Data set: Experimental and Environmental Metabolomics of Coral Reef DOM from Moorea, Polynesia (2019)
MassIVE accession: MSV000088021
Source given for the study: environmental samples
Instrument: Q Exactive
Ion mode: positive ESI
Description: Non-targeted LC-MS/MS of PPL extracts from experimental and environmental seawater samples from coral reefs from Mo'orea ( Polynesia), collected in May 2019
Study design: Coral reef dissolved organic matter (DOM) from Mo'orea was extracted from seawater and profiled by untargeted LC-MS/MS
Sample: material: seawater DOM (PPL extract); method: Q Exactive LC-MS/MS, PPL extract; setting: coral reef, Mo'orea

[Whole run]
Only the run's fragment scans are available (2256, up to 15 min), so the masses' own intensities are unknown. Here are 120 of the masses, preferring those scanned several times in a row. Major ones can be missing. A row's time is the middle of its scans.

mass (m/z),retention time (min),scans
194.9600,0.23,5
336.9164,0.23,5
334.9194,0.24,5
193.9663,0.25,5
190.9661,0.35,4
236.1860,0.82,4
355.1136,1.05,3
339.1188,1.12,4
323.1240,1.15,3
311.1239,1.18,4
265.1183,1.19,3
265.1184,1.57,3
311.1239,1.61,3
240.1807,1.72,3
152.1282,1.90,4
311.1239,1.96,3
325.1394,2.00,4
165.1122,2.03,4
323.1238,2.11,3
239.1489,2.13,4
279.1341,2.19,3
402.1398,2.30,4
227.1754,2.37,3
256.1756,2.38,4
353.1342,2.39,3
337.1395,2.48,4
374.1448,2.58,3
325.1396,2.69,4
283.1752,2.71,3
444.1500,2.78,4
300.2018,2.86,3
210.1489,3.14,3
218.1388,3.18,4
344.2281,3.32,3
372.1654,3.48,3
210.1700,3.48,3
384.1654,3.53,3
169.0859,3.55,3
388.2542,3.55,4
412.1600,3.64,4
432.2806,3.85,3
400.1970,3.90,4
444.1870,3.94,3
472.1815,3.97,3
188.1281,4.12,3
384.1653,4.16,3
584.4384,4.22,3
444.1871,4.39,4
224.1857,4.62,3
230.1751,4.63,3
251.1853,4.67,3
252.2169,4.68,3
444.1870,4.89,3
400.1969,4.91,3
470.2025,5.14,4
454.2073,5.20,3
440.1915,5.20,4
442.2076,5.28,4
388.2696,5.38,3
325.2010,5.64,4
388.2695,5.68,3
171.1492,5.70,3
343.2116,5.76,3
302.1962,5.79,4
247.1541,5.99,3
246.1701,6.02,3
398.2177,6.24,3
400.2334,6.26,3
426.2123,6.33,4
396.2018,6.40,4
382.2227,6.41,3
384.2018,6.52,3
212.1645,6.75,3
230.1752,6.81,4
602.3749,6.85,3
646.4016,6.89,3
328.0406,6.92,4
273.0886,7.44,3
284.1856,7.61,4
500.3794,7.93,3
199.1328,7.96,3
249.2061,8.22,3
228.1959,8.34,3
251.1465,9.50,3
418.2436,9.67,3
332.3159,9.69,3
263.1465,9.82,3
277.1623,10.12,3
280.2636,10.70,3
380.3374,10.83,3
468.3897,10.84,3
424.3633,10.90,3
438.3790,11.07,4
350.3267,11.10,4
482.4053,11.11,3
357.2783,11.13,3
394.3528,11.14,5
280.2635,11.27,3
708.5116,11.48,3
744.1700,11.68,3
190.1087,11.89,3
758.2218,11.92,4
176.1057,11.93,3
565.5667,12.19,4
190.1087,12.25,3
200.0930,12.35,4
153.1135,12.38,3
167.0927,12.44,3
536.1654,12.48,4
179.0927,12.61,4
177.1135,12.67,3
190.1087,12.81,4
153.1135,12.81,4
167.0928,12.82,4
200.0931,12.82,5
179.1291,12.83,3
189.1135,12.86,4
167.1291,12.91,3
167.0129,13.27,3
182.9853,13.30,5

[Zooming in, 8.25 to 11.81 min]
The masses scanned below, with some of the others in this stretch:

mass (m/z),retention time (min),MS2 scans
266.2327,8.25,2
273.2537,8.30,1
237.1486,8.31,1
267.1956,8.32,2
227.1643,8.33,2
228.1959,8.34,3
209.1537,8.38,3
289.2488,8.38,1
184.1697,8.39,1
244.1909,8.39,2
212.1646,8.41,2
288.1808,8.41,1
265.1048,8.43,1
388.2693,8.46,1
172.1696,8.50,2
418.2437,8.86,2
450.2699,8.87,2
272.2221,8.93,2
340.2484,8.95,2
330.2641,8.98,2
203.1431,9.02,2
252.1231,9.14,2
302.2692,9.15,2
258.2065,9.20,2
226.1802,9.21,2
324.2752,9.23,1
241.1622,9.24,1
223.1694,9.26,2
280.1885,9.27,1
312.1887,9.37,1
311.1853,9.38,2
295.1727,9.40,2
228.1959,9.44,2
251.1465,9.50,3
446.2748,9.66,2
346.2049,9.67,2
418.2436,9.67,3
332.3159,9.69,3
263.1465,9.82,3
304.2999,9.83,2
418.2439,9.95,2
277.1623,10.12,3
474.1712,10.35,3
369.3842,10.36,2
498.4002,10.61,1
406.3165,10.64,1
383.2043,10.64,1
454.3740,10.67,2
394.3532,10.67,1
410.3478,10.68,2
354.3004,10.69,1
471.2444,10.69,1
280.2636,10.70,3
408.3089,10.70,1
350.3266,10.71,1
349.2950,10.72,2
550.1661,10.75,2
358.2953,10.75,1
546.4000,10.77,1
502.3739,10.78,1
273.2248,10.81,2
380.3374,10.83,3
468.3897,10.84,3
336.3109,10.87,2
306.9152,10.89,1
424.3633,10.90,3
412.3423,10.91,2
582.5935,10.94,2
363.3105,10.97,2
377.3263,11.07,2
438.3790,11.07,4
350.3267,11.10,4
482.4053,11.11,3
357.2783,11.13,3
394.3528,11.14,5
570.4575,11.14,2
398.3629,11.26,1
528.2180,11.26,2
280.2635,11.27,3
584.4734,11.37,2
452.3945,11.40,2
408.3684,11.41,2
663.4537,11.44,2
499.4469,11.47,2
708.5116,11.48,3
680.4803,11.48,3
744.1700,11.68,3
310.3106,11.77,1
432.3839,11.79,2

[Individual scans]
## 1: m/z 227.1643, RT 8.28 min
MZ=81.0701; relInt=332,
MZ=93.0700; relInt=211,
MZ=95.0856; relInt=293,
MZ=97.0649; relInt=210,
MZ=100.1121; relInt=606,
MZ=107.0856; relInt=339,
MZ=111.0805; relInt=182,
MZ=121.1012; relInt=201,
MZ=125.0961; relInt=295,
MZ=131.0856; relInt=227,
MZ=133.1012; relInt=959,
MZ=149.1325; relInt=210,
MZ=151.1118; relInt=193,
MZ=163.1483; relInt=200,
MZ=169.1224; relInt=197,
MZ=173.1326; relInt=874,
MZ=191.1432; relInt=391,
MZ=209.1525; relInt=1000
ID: Likely formula C13H22O3 ([M+H]+, ion C13H23O3+).
Ranked candidates for C13H22O3 [M+H]+: tridecane-2,7,12-trione, CC(=O)CCCCC(=O)CCCCC(C)=O, p=0.19 | other, p=0.81
Assigned peaks: 191.1432: C13H19O+ loss of 2 H2O | 173.1326: C13H17+ loss of 3 H2O | 169.1224: C10H17O2+ loss of C3H6O | 163.1483: C12H19+ loss of CH2O2 + H2O | 151.1118: C10H15O+ loss of C3H8O2 | 149.1325: C11H17+ loss of C2H6O3 | 133.1012: C10H13+ | 131.0856: C10H11+ | 125.0961: C8H13O+ loss of C5H10O2 | 121.1012: C9H13+ loss of C4H10O3 | 111.0805: C7H11O+ loss of C6H12O2 | 107.0856: C8H11+ loss of C5H12O3 | 97.0649: C6H9O+ loss of C7H14O2 | 95.0856: C7H11+ loss of C6H12O3 | 93.0700: C7H9+ loss of C6H14O3 | 81.0701: C6H9+ loss of C7H14O3

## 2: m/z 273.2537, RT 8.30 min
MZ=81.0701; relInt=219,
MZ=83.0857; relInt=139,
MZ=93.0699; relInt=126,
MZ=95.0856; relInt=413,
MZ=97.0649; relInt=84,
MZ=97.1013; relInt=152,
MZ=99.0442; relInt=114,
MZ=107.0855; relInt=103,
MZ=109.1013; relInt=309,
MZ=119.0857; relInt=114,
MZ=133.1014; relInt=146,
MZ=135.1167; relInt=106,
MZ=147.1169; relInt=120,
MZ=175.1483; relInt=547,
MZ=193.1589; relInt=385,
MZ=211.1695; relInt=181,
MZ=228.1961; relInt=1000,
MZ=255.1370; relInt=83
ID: Precursor loses C2H7N to 228.1961. Fragments with one fitting formula: 109.1013 C8H13+, 97.1013 C7H13+, 95.0856 C7H11+, 83.0857 C6H11+, 81.0701 C6H9+. Formula candidates: C15H33N2O2+ 0.22.

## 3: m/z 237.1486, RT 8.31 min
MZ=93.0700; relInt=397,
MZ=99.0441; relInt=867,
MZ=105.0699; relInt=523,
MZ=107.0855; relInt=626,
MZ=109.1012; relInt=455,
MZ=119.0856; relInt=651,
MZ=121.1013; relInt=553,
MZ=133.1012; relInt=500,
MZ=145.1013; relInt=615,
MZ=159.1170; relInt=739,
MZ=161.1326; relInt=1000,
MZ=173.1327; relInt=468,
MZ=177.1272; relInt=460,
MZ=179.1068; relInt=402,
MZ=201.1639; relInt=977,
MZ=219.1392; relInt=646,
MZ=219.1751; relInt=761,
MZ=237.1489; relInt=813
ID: Likely formula C14H20O3 ([M+H]+, ion C14H21O3+).
Assigned peaks: 237.1489: precursor | 179.1068: C11H15O2+ loss of C3H6O | 177.1272: C12H17O+ loss of C2H4O2 | 173.1327: C13H17+ loss of CH2O2 + H2O | 161.1326: C12H17+ loss of C2H4O3 | 159.1170: C12H15+ loss of C2H6O3 | 145.1013: C11H13+ loss of C3H8O3 | 133.1012: C10H13+ loss of C4H8O3 | 121.1013: C9H13+ loss of C5H8O3 | 119.0856: C9H11+ loss of C5H10O3 | 109.1012: C8H13+ loss of C6H8O3 | 107.0855: C8H11+ loss of C6H10O3 | 105.0699: C8H9+ loss of C6H12O3 | 99.0441: C5H7O2+ loss of C9H14O | 93.0700: C7H9+ loss of C7H12O3

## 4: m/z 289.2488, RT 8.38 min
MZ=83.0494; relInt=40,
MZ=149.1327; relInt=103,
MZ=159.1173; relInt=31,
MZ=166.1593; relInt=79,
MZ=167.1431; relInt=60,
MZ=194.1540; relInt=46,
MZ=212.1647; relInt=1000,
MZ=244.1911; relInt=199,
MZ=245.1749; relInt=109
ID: Best ion formula, uncertain: C15H33N2O3+.
Assigned peaks: 244.1911: C13H26NO3+ loss of C2H7N | 212.1647: C12H22NO2+ | 194.1540: C12H20NO+ | 149.1327: C11H17+ | 83.0494: C5H7O+

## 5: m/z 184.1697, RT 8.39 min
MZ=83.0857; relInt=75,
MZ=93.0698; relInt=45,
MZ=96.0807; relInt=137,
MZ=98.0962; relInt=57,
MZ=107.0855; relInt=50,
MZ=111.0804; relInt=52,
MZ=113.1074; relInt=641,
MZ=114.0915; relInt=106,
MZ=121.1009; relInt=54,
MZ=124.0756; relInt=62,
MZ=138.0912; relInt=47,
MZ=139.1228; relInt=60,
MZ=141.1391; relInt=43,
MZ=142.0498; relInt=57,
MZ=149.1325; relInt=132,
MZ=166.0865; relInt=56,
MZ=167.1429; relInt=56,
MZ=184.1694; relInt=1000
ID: Likely formula C11H21NO ([M+H]+, ion C11H22NO+).

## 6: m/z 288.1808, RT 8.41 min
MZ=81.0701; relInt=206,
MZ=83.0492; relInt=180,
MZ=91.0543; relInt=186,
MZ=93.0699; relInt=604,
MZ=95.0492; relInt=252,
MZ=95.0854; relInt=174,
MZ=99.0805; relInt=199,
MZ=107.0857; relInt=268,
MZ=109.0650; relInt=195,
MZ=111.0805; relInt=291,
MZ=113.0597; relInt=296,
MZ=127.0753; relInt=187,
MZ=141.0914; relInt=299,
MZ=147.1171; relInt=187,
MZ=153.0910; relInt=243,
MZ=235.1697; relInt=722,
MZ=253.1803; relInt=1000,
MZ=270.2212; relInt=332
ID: Fragments with one fitting formula: 153.0910 C9H13O2+, 141.0914 C8H13O2+, 127.0753 C7H11O2+, 113.0597 C6H9O2+, 111.0805 C7H11O+, 109.0650 C7H9O+, 107.0857 C8H11+, 99.0805 C6H11O+, 95.0854 C7H11+, 95.0492 C6H7O+, 93.0699 C7H9+, 83.0492 C5H7O+, 81.0701 C6H9+.

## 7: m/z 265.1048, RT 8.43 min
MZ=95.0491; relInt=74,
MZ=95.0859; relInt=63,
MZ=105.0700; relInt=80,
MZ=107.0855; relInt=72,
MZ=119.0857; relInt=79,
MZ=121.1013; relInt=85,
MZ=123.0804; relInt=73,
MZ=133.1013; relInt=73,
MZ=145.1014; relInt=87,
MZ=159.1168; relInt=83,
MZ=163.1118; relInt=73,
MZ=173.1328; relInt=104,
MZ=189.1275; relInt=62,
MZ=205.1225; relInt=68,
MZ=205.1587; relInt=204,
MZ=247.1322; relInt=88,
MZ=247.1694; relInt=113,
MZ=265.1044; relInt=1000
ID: Best ion formula, uncertain: C12H18NaO5+. This spectrum alone may not be enough to confirm it.
Assigned peaks: 265.1044: precursor | 163.1118: C11H15O+ loss of CH3NaO4 | 145.1014: C11H13+ | 133.1013: C10H13+ loss of C2H5NaO5 | 123.0804: C8H11O+ loss of C4H7NaO4 | 121.1013: C9H13+ loss of C3H5NaO5 | 119.0857: C9H11+ loss of C3H7NaO5 | 107.0855: C8H11+ loss of C4H7NaO5 | 105.0700: C8H9+ loss of C4H9NaO5 | 95.0859: C7H11+ loss of C5H7NaO5 | 95.0491: C6H7O+ loss of C6H11NaO4

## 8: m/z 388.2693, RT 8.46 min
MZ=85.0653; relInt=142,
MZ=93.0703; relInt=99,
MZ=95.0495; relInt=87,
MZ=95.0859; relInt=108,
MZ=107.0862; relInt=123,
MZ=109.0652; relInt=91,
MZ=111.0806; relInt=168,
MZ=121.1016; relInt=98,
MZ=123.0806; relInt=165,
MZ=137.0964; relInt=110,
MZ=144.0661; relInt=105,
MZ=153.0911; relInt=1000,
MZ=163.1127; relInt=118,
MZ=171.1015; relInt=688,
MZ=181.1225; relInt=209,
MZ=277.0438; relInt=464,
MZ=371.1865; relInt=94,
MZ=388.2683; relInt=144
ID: Likely formula C20H34O6 ([M+NH4]+, ion C20H38NO6+).
Assigned peaks: 388.2683: precursor | 181.1225: C11H17O2+ | 171.1015: C9H15O3+ | 163.1127: C11H15O+ | 153.0911: C9H13O2+ | 137.0964: C9H13O+ | 123.0806: C8H11O+ | 121.1016: C9H13+ | 111.0806: C7H11O+ | 109.0652: C7H9O+ | 107.0862: C8H11+ | 95.0859: C7H11+ | 95.0495: C6H7O+ | 93.0703: C7H9+ | 85.0653: C5H9O+

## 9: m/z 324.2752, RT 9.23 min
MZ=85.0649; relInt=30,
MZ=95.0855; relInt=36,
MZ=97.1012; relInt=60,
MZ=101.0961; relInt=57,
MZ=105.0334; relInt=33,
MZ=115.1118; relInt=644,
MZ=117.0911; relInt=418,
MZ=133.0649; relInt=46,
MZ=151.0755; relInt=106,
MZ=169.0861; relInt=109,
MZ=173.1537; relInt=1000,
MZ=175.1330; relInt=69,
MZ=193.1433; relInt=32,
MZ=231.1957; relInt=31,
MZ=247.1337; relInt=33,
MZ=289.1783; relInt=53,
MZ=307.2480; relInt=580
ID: Precursor loses NH3 to 307.2480. Fragments with one fitting formula: 117.0911 C6H13O2+, 115.1118 C7H15O+, 101.0961 C6H13O+, 97.1012 C7H13+.

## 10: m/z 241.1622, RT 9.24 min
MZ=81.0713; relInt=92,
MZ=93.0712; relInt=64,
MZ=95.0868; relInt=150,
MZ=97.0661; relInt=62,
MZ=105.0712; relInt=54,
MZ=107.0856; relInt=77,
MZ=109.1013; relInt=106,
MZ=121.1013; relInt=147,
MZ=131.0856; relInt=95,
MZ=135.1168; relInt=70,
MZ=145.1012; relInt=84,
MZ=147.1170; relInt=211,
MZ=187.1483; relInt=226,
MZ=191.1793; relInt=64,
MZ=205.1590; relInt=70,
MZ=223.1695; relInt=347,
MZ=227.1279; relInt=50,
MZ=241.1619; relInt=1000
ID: Likely formula C14H24OS ([M+H]+, ion C14H25OS+). A better scan would help confirm this.
Assigned peaks: 241.1619: precursor | 205.1590: C14H21O+ | 191.1793: C14H23+ loss of H2OS | 187.1483: C14H19+ | 147.1170: C11H15+ | 145.1012: C11H13+ | 135.1168: C10H15+ loss of C4H10OS | 131.0856: C10H11+ | 121.1013: C9H13+ loss of C5H12OS | 109.1013: C8H13+ loss of C6H12OS | 107.0856: C8H11+ loss of C6H14OS

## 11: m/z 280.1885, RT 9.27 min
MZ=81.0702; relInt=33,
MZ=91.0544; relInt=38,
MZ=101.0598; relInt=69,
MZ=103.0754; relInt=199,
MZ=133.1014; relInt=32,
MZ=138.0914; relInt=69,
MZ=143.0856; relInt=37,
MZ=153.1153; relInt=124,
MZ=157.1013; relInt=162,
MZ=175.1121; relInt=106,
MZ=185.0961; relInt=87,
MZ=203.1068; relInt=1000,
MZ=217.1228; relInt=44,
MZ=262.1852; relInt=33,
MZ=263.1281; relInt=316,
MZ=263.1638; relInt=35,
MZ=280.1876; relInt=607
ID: Ion formula C14H27NNaO3+; adduct and structure open. This ion alone may not settle the call.

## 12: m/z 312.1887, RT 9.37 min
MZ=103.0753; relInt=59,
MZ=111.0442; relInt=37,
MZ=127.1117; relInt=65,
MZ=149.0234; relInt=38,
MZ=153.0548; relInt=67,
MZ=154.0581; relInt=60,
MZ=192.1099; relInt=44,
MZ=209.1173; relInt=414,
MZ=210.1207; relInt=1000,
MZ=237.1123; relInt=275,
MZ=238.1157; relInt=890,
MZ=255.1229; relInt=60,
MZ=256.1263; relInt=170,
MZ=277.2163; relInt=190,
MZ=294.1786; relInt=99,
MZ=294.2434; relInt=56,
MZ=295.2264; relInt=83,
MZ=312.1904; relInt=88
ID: Best ion formula, uncertain: C17H27O5+. The selected precursor is its M+1 isotope peak.

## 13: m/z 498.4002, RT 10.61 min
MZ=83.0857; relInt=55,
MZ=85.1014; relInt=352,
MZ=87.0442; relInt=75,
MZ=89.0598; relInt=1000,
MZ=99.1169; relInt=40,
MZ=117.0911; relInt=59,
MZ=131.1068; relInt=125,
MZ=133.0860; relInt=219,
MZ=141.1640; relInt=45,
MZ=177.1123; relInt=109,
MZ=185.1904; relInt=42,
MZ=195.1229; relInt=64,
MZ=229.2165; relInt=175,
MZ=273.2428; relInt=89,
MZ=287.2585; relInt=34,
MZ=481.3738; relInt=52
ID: [M+NH4]+ of C25H52O8; a weak lead is CCCCCCCCCCCOCCOCCOCCOCCOCCOCCOCCO or something close to it.
Assigned peaks: 481.3738: C25H53O8+ loss of NH3 | 273.2428: C16H33O3+ | 229.2165: C14H29O2+ | 195.1229: C8H19O5+ | 185.1904: C12H25O+ | 177.1123: C8H17O4+ | 141.1640: C10H21+ | 133.0860: C6H13O3+ | 131.1068: C7H15O2+ | 117.0911: C6H13O2+ | 99.1169: C7H15+ | 89.0598: C4H9O2+ | 87.0442: C4H7O2+ | 85.1014: C6H13+ | 83.0857: C6H11+

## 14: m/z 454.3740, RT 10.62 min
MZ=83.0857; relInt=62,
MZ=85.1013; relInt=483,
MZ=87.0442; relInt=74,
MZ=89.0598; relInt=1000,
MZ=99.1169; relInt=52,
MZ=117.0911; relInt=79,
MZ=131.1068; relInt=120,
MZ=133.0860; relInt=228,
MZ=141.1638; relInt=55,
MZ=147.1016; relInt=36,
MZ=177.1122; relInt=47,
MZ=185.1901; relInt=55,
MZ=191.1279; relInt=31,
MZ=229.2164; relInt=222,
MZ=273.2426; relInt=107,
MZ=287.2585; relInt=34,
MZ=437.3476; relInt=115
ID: [M+NH4]+ of C23H48O7; a weak lead is CCCCCCCCCCCOCCOCCOCCOCCOCCOCCO or something close to it. Class: Organooxygen compounds.
Assigned peaks: 437.3476: C23H49O7+ loss of NH3 | 229.2164: C14H29O2+ | 185.1901: C12H25O+ | 177.1122: C8H17O4+ | 141.1638: C10H21+ | 133.0860: C6H13O3+ | 131.1068: C7H15O2+ | 117.0911: C6H13O2+ | 99.1169: C7H15+ | 89.0598: C4H9O2+ | 87.0442: C4H7O2+ | 85.1013: C6H13+ | 83.0857: C6H11+

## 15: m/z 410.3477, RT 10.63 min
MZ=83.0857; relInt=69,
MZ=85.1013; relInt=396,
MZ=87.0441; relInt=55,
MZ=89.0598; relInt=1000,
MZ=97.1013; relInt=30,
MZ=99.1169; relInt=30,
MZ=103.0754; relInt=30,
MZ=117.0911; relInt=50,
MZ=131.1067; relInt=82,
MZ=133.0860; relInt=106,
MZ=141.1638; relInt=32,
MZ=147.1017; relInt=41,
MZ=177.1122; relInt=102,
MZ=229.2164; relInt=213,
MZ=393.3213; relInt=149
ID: [M+NH4]+ of C21H44O6; a weak lead is 2-[2-[2-[2-(2-undecoxyethoxy)ethoxy]ethoxy]ethoxy]ethanol, CCCCCCCCCCCOCCOCCOCCOCCOCCO or something close to it. Class: Organooxygen compounds.
Assigned peaks: 393.3213: C21H45O6+ loss of NH3 | 147.1017: C7H15O3+ | 131.1067: C7H15O2+ | 117.0911: C6H13O2+ | 87.0441: C4H7O2+ | 85.1013: C6H13+ | 83.0857: C6H11+

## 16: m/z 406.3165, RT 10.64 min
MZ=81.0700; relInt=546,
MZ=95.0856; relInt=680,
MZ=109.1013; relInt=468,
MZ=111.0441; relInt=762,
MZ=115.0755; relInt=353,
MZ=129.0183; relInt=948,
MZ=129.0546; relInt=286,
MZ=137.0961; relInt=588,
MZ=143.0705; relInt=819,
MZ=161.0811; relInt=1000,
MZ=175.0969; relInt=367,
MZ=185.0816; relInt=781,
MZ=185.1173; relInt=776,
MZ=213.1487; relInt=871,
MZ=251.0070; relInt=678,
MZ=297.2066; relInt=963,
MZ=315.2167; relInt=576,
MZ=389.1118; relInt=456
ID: Likely formula C21H40O6 ([M+NH4]+, ion C21H44NO6+).
Assigned peaks: 213.1487: C12H21O3+ | 185.1173: C10H17O3+ | 185.0816: C9H13O4+ | 175.0969: C8H15O4+ | 161.0811: C7H13O4+ | 143.0705: C7H11O3+ | 137.0961: C9H13O+ | 129.0546: C6H9O3+ | 129.0183: C5H5O4+ | 115.0755: C6H11O2+ | 111.0441: C6H7O2+ | 109.1013: C8H13+ | 95.0856: C7H11+ | 81.0700: C6H9+

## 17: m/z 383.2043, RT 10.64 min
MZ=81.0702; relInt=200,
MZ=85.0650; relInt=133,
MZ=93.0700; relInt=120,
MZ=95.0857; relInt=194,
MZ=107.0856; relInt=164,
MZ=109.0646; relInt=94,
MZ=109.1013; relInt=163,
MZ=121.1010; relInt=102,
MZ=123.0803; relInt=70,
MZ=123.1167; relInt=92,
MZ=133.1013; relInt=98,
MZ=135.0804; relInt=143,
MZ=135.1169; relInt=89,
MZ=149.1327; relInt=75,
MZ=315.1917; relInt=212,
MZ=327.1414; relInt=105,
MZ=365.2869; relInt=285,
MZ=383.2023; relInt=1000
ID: Best ion formula, uncertain: C18H32NaO7+. A better scan would help confirm this.
Assigned peaks: 383.2023: precursor | 327.1414: C14H24NaO7+ loss of C4H8 | 149.1327: C11H17+ | 135.1169: C10H15+ | 135.0804: C9H11O+ | 133.1013: C10H13+ | 123.1167: C9H15+ | 123.0803: C8H11O+ | 121.1010: C9H13+ | 109.1013: C8H13+ | 109.0646: C7H9O+ | 107.0856: C8H11+ | 95.0857: C7H11+ | 93.0700: C7H9+ | 85.0650: C5H9O+ | 81.0702: C6H9+

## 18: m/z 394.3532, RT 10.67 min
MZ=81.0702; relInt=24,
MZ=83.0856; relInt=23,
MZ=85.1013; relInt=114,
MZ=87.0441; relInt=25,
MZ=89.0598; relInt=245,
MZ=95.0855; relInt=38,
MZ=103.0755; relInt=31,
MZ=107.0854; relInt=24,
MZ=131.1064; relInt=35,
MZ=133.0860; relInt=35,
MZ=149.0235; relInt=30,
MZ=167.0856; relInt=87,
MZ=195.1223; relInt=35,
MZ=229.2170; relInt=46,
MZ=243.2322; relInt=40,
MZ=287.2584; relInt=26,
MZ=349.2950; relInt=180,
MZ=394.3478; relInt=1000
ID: Precursor loses C2H7N to 349.2950. Fragments with one fitting formula: 133.0860 C6H13O3+, 131.1064 C7H15O2+, 107.0854 C8H11+, 103.0755 C5H11O2+, 95.0855 C7H11+, 89.0598 C4H9O2+, 87.0441 C4H7O2+, 85.1013 C6H13+, 83.0856 C6H11+, 81.0702 C6H9+. Possible markers: 89.0598 (polyethylene glycol unit).

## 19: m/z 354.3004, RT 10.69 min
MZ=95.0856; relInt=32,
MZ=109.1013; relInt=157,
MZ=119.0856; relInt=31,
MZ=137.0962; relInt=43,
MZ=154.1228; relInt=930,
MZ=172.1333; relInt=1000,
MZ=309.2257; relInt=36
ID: [M+H]+ of C21H39NO3; a weak lead is 2-[1-[(dodecanoylamino)methyl]cyclohexyl]acetic acid, CCCCCCCCCCCC(=O)NCC1(CC(=O)O)CCCCC1 or something close to it.
Assigned peaks: 172.1333: C9H18NO2+ loss of C12H22O | 154.1228: C9H16NO+ | 137.0962: C9H13O+ | 109.1013: C8H13+

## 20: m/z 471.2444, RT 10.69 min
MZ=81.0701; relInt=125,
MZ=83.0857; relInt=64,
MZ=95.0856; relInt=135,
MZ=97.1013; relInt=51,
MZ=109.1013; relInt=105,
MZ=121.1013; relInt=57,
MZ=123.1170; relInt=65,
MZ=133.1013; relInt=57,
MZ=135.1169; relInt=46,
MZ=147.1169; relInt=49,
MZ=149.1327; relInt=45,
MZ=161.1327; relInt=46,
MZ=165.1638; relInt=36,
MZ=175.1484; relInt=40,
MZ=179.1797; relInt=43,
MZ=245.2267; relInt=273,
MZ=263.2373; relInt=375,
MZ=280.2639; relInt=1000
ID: Fragments with one fitting formula: 133.1013 C10H13+, 123.1170 C9H15+, 121.1013 C9H13+, 109.1013 C8H13+, 97.1013 C7H13+, 95.0856 C7H11+, 83.0857 C6H11+, 81.0701 C6H9+. Formula candidates: C21H35N4O8+ 0.13.

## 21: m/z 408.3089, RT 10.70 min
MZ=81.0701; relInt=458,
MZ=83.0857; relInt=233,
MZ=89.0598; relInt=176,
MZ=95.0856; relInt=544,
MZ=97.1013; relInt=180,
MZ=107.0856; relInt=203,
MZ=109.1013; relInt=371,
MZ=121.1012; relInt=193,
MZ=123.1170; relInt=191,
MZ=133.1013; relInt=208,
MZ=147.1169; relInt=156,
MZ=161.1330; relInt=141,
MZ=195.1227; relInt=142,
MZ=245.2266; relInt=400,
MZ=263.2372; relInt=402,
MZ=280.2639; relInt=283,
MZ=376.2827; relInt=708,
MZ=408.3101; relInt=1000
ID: Best ion formula, uncertain: C22H43NNaO4+. This ion alone may not settle the call.
Assigned peaks: 408.3101: precursor | 376.2827: C21H39NNaO3+ loss of CH4O | 280.2639: C18H34NO+ loss of C4H9NaO3 | 263.2372: C18H31O+ | 161.1330: C12H17+ | 147.1169: C11H15+ | 133.1013: C10H13+ | 123.1170: C9H15+ | 121.1012: C9H13+ | 109.1013: C8H13+ | 107.0856: C8H11+ | 97.1013: C7H13+ | 95.0856: C7H11+ | 83.0857: C6H11+ | 81.0701: C6H9+

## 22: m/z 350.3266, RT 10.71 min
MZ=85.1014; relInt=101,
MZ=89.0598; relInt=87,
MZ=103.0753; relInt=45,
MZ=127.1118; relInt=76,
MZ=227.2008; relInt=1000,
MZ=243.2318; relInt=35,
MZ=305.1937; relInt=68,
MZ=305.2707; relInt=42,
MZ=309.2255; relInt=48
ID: Ion formula C19H44NO4+; adduct and structure open. A better scan would help confirm this. Some main peaks are unassigned, so the spectrum may be mixed.

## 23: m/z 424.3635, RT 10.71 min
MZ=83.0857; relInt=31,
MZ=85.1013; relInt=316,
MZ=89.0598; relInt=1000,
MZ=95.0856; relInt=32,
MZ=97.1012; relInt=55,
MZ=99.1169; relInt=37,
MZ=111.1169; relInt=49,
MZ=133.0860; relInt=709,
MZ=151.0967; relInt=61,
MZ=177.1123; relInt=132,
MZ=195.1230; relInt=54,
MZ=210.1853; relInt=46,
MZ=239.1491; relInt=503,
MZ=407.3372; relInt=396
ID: [M+NH4]+ of C22H46O6; probably Laureth-5, CCCCCCCCCCCCOCCOCCOCCOCCOCCO or a near isomer.
Assigned peaks: 407.3372: C22H47O6+ loss of NH3 | 239.1491: C10H23O6+ loss of C12H27N | 210.1853: C13H24NO+ | 195.1230: C8H19O5+ | 151.0967: C6H15O4+ | 111.1169: C8H15+ | 97.1012: C7H13+ | 85.1013: C6H13+

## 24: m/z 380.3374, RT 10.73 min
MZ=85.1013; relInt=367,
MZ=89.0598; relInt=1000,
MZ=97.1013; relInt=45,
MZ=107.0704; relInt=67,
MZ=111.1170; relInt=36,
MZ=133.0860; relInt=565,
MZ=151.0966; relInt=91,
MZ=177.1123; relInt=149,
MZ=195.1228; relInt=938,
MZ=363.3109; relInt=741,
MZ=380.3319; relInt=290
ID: [M+NH4]+ of C20H42O5; probably 3,6,9,12-Tetraoxatetracosan-1-ol, CCCCCCCCCCCCOCCOCCOCCOCCO or a near isomer. Class: Organooxygen compounds.
Assigned peaks: 363.3109: C20H43O5+ loss of NH3 | 195.1228: C8H19O5+ loss of C12H27N | 151.0966: C6H15O4+ | 107.0704: C4H11O3+ | 97.1013: C7H13+ | 85.1013: C6H13+

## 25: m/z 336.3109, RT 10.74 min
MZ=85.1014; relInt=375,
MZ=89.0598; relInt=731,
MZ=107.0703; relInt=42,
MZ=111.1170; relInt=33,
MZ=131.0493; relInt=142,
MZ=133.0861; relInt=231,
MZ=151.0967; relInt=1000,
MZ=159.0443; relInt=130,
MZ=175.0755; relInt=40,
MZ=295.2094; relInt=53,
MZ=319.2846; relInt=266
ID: [M+NH4]+ of C18H38O4; probably Triethylene Glycol Monododecyl Ether, CCCCCCCCCCCCOCCOCCOCCO or a near isomer. Class: Organooxygen compounds.
Assigned peaks: 319.2846: C18H39O4+ loss of NH3 | 151.0967: C6H15O4+ loss of C12H27N | 107.0703: C4H11O3+ | 85.1014: C6H13+

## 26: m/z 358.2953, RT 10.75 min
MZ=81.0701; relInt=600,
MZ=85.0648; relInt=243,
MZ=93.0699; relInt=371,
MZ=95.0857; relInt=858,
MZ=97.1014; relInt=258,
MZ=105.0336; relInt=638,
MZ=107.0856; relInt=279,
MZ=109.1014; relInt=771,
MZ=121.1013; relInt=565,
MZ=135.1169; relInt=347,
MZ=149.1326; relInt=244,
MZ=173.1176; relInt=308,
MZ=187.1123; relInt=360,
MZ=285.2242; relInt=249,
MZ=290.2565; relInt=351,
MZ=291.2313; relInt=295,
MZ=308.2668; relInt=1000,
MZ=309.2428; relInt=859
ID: Best ion formula, uncertain: C20H40NO4+.
Assigned peaks: 309.2428: C19H33O3+ | 291.2313: C19H31O2+ | 187.1123: C13H15O+ | 173.1176: C9H17O3+ loss of C11H23NO | 149.1326: C11H17+ | 135.1169: C10H15+ | 121.1013: C9H13+ | 109.1014: C8H13+ | 107.0856: C8H11+ | 105.0336: C7H5O+ | 97.1014: C7H13+ | 95.0857: C7H11+ | 93.0699: C7H9+ | 85.0648: C5H9O+ | 81.0701: C6H9+

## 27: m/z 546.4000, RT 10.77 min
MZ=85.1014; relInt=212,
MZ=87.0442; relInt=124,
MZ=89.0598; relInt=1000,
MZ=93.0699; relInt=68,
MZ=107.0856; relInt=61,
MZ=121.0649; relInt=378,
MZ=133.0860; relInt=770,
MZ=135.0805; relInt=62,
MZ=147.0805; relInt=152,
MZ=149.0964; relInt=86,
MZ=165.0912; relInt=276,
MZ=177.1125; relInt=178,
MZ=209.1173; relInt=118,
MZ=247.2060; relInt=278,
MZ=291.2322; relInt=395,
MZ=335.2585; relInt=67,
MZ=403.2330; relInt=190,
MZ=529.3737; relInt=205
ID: [M+NH4]+ of C29H52O8; a weak lead is CCCCCCCCCc1ccc(OCCOCCOCCOCCOCCOCCOCCO)cc1 or something close to it.
Ranked candidates for C29H52O8 [M+NH4]+: CCCCCCCCCc1ccc(OCCOCCOCCOCCOCCOCCOCCO)cc1, p=0.22 | CCCCCCC(C)(C)c1ccc(OCCOCCOCCOCCOCCOCCOCCO)cc1, p=0.18 | other, p=0.60
Assigned peaks: 529.3737: C29H53O8+ loss of NH3 | 403.2330: C20H35O8+ loss of C9H21N | 291.2322: C19H31O2+ | 247.2060: C17H27O+ | 209.1173: C12H17O3+ | 165.0912: C10H13O2+ | 149.0964: C10H13O+ | 147.0805: C10H11O+ | 135.0805: C9H11O+ | 121.0649: C8H9O+ | 107.0856: C8H11+ | 93.0699: C7H9+ | 87.0442: C4H7O2+ | 85.1014: C6H13+

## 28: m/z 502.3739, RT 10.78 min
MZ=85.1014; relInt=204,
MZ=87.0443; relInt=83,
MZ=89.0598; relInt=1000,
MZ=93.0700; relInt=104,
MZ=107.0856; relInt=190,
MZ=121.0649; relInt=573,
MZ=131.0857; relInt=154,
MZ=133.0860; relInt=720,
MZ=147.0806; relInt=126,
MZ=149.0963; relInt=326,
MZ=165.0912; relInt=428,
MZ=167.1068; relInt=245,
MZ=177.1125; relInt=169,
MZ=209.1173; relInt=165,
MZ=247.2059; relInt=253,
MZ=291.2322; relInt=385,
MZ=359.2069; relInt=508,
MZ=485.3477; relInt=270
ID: Likely formula C27H48O7 ([M+NH4]+, ion C27H52NO7+).
Ranked candidates for C27H48O7 [M+NH4]+: CCCCCCC(C)(C)c1ccc(OCCOCCOCCOCCOCCOCCO)cc1, p=0.21 | CCCCCCCCCc1ccc(OCCOCCOCCOCCOCCOCCO)cc1, p=0.14 | other, p=0.65
Assigned peaks: 485.3477: C27H49O7+ loss of NH3 | 359.2069: C18H31O7+ loss of C9H21N | 247.2059: C17H27O+ | 209.1173: C12H17O3+ | 167.1068: C10H15O2+ | 165.0912: C10H13O2+ | 149.0963: C10H13O+ | 147.0806: C10H11O+ | 131.0857: C10H11+ | 121.0649: C8H9O+ | 107.0856: C8H11+ | 93.0700: C7H9+ | 87.0443: C4H7O2+ | 85.1014: C6H13+

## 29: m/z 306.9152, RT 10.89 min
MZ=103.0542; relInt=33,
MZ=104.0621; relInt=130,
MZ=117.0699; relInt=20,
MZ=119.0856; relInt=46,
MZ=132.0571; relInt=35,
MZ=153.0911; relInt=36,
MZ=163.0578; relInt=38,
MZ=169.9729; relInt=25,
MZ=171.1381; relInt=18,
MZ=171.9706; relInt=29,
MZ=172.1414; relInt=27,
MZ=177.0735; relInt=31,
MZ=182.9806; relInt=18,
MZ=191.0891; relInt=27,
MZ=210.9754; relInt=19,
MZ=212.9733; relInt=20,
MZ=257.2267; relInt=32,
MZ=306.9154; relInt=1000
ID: Fragments with one fitting formula: 103.0542 C8H7+.

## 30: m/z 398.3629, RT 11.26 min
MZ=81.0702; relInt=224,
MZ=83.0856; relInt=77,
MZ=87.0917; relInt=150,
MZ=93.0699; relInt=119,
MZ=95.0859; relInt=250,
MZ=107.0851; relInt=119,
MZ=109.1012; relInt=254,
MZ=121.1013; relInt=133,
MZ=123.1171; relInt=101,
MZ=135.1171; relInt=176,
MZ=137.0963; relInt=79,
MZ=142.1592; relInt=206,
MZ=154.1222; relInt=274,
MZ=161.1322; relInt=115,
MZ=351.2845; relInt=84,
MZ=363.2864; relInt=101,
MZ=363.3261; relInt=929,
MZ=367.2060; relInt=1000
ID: Ion formula C24H48NO3+; adduct and structure open.
Assigned peaks: 363.3261: C24H43O2+ loss of H2O + NH3 | 161.1322: C12H17+ | 154.1222: C9H16NO+ | 137.0963: C9H13O+ | 135.1171: C10H15+ | 123.1171: C9H15+ | 121.1013: C9H13+ | 109.1012: C8H13+ | 107.0851: C8H11+ | 95.0859: C7H11+ | 93.0699: C7H9+ | 83.0856: C6H11+ | 81.0702: C6H9+

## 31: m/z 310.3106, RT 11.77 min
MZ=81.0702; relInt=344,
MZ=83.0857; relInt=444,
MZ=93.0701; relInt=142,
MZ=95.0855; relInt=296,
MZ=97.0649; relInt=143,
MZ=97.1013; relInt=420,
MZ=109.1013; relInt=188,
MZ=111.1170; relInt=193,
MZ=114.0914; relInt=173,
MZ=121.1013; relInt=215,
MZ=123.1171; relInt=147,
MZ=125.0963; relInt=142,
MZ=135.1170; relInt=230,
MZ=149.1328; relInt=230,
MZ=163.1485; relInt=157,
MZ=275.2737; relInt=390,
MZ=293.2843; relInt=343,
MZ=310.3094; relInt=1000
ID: Likely formula C20H39NO ([M+H]+, ion C20H40NO+).
Assigned peaks: 310.3094: precursor | 293.2843: C20H37O+ loss of NH3 | 275.2737: C20H35+ loss of H2O + NH3 | 163.1485: C12H19+ | 149.1328: C11H17+ | 135.1170: C10H15+ | 125.0963: C8H13O+ loss of C12H27N | 123.1171: C9H15+ loss of C11H25NO | 121.1013: C9H13+ | 114.0914: C6H12NO+ loss of C14H28 | 111.1170: C8H15+ loss of C12H25NO | 109.1013: C8H13+ | 97.1013: C7H13+ | 97.0649: C6H9O+ | 95.0855: C7H11+ | 93.0701: C7H9+ | 83.0857: C6H11+ | 81.0702: C6H9+

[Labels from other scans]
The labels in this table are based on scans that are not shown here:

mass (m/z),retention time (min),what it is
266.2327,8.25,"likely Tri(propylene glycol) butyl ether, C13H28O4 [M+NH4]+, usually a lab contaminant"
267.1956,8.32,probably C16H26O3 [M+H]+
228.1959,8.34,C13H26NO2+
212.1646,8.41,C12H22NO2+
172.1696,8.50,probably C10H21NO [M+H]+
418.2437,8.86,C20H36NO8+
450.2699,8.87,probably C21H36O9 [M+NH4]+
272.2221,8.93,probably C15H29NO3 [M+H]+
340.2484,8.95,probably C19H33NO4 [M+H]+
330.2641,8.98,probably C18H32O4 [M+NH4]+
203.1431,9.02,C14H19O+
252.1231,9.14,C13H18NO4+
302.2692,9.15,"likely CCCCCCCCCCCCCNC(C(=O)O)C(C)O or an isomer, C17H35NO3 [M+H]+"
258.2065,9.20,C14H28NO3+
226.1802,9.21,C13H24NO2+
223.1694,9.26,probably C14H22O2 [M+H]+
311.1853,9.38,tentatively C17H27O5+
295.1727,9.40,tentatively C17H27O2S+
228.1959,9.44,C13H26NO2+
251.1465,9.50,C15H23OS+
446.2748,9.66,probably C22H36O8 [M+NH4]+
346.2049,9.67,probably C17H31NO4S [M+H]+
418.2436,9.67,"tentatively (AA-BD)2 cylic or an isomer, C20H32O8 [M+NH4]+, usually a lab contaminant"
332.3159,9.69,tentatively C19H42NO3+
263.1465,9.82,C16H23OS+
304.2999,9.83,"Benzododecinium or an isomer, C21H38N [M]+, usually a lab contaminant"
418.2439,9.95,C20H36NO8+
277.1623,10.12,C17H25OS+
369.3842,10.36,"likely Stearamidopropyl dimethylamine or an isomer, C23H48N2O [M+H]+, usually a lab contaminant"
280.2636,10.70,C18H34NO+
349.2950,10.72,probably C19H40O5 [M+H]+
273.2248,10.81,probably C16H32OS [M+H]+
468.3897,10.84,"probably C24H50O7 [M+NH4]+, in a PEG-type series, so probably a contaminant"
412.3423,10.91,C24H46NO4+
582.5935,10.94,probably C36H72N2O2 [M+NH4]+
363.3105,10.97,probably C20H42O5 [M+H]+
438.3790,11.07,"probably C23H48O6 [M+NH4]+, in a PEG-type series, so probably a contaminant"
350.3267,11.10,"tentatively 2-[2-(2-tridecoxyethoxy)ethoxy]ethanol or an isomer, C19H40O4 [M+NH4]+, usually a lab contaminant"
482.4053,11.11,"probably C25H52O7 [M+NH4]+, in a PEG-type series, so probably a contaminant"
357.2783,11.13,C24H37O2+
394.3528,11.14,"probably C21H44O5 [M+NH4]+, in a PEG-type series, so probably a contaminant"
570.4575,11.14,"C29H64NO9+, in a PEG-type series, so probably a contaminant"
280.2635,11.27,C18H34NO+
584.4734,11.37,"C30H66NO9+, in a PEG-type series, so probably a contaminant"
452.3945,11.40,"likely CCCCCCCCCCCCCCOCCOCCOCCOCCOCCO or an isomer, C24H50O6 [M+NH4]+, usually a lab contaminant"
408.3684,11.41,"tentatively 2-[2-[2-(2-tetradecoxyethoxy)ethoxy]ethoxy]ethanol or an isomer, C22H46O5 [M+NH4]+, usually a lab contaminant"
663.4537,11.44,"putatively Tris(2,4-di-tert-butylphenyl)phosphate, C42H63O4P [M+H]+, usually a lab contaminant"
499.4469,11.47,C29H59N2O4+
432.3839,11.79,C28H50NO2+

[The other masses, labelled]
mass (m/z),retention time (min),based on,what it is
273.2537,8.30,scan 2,unknown
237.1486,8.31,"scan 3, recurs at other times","probably C14H20O3 [M+H]+ (perhaps background, or a peak's tail)"
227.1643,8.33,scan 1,probably C13H22O3 [M+H]+
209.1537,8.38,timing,probably [M+H-H2O]+ of the molecule that gives 227.1643 (C13H22O3)
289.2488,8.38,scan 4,tentatively C15H33N2O3+
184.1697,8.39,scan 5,probably C11H21NO [M+H]+
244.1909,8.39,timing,probably [M+NH4]+ of the molecule that gives 227.1643 (C13H22O3)
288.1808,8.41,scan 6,unknown
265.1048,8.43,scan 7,tentatively C12H18NaO5+
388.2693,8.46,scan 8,probably C20H34O6 [M+NH4]+
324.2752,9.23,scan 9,unknown
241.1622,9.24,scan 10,probably C14H24OS [M+H]+
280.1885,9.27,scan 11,probably C14H27NNaO3+
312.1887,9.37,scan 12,perhaps an isotope peak of C17H27O5+
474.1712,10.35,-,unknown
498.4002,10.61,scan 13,"tentatively CCCCCCCCCCCOCCOCCOCCOCCOCCOCCOCCO or an isomer, C25H52O8 [M+NH4]+, usually a lab contaminant"
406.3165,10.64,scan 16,probably C21H40O6 [M+NH4]+
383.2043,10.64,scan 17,tentatively C18H32NaO7+
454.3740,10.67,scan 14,"tentatively CCCCCCCCCCCOCCOCCOCCOCCOCCOCCO or an isomer, C23H48O7 [M+NH4]+, usually a lab contaminant"
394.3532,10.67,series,"probably an ethoxylated polymer, in a series with steps of C2H4O"
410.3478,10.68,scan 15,"tentatively 2-[2-[2-[2-(2-undecoxyethoxy)ethoxy]ethoxy]ethoxy]ethanol or an isomer, C21H44O6 [M+NH4]+, usually a lab contaminant"
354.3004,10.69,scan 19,"tentatively 2-[1-[(dodecanoylamino)methyl]cyclohexyl]acetic acid or an isomer, C21H39NO3 [M+H]+"
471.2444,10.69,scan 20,unknown
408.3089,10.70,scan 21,tentatively C22H43NNaO4+
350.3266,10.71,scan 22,"probably C19H44NO4+ (the spectrum may be mixed), in a PEG-type series, so probably a contaminant"
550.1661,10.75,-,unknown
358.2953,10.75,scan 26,tentatively C20H40NO4+
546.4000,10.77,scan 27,"tentatively CCCCCCCCCc1ccc(OCCOCCOCCOCCOCCOCCOCCO)cc1 or an isomer, C29H52O8 [M+NH4]+, usually a lab contaminant"
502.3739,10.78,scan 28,"probably C27H48O7 [M+NH4]+, in a PEG-type series, so probably a contaminant"
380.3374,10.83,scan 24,"likely 3,6,9,12-Tetraoxatetracosan-1-ol or an isomer, C20H42O5 [M+NH4]+, usually a lab contaminant"
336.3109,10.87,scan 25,"likely Triethylene Glycol Monododecyl Ether or an isomer, C18H38O4 [M+NH4]+, usually a lab contaminant"
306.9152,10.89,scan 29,unknown
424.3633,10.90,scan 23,"likely Laureth-5 or an isomer, C22H46O6 [M+NH4]+, usually a lab contaminant"
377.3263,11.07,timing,"probably [M+H]+ of the molecule that gives 394.3528 (C21H44O5), in a PEG-type series, so probably a contaminant"
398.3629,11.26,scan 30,C24H48NO3+
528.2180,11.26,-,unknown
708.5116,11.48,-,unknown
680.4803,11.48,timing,"probably [M+NH4]+ of the molecule that gives 663.4537 (putatively Tris(2,4-di-tert-butylphenyl)phosphate), usually a lab contaminant"
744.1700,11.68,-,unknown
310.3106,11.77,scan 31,probably C20H39NO [M+H]+

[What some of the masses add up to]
- At 8.33 min, 3 masses probably come from one molecule, C13H22O3: 227.1643 [M+H]+, 244.1909 [M+NH4]+ and 209.1537 [M+H-H2O]+.
- At 11.14 min, 2 masses probably come from one molecule, C21H44O5, in a PEG-type series, so probably a contaminant: 394.3528 [M+NH4]+ and 377.3263 [M+H]+.
- At 11.44 min, 2 masses probably come from one molecule, putatively Tris(2,4-di-tert-butylphenyl)phosphate (C42H63O4P), usually a lab contaminant: 663.4537 [M+H]+ and 680.4803 [M+NH4]+.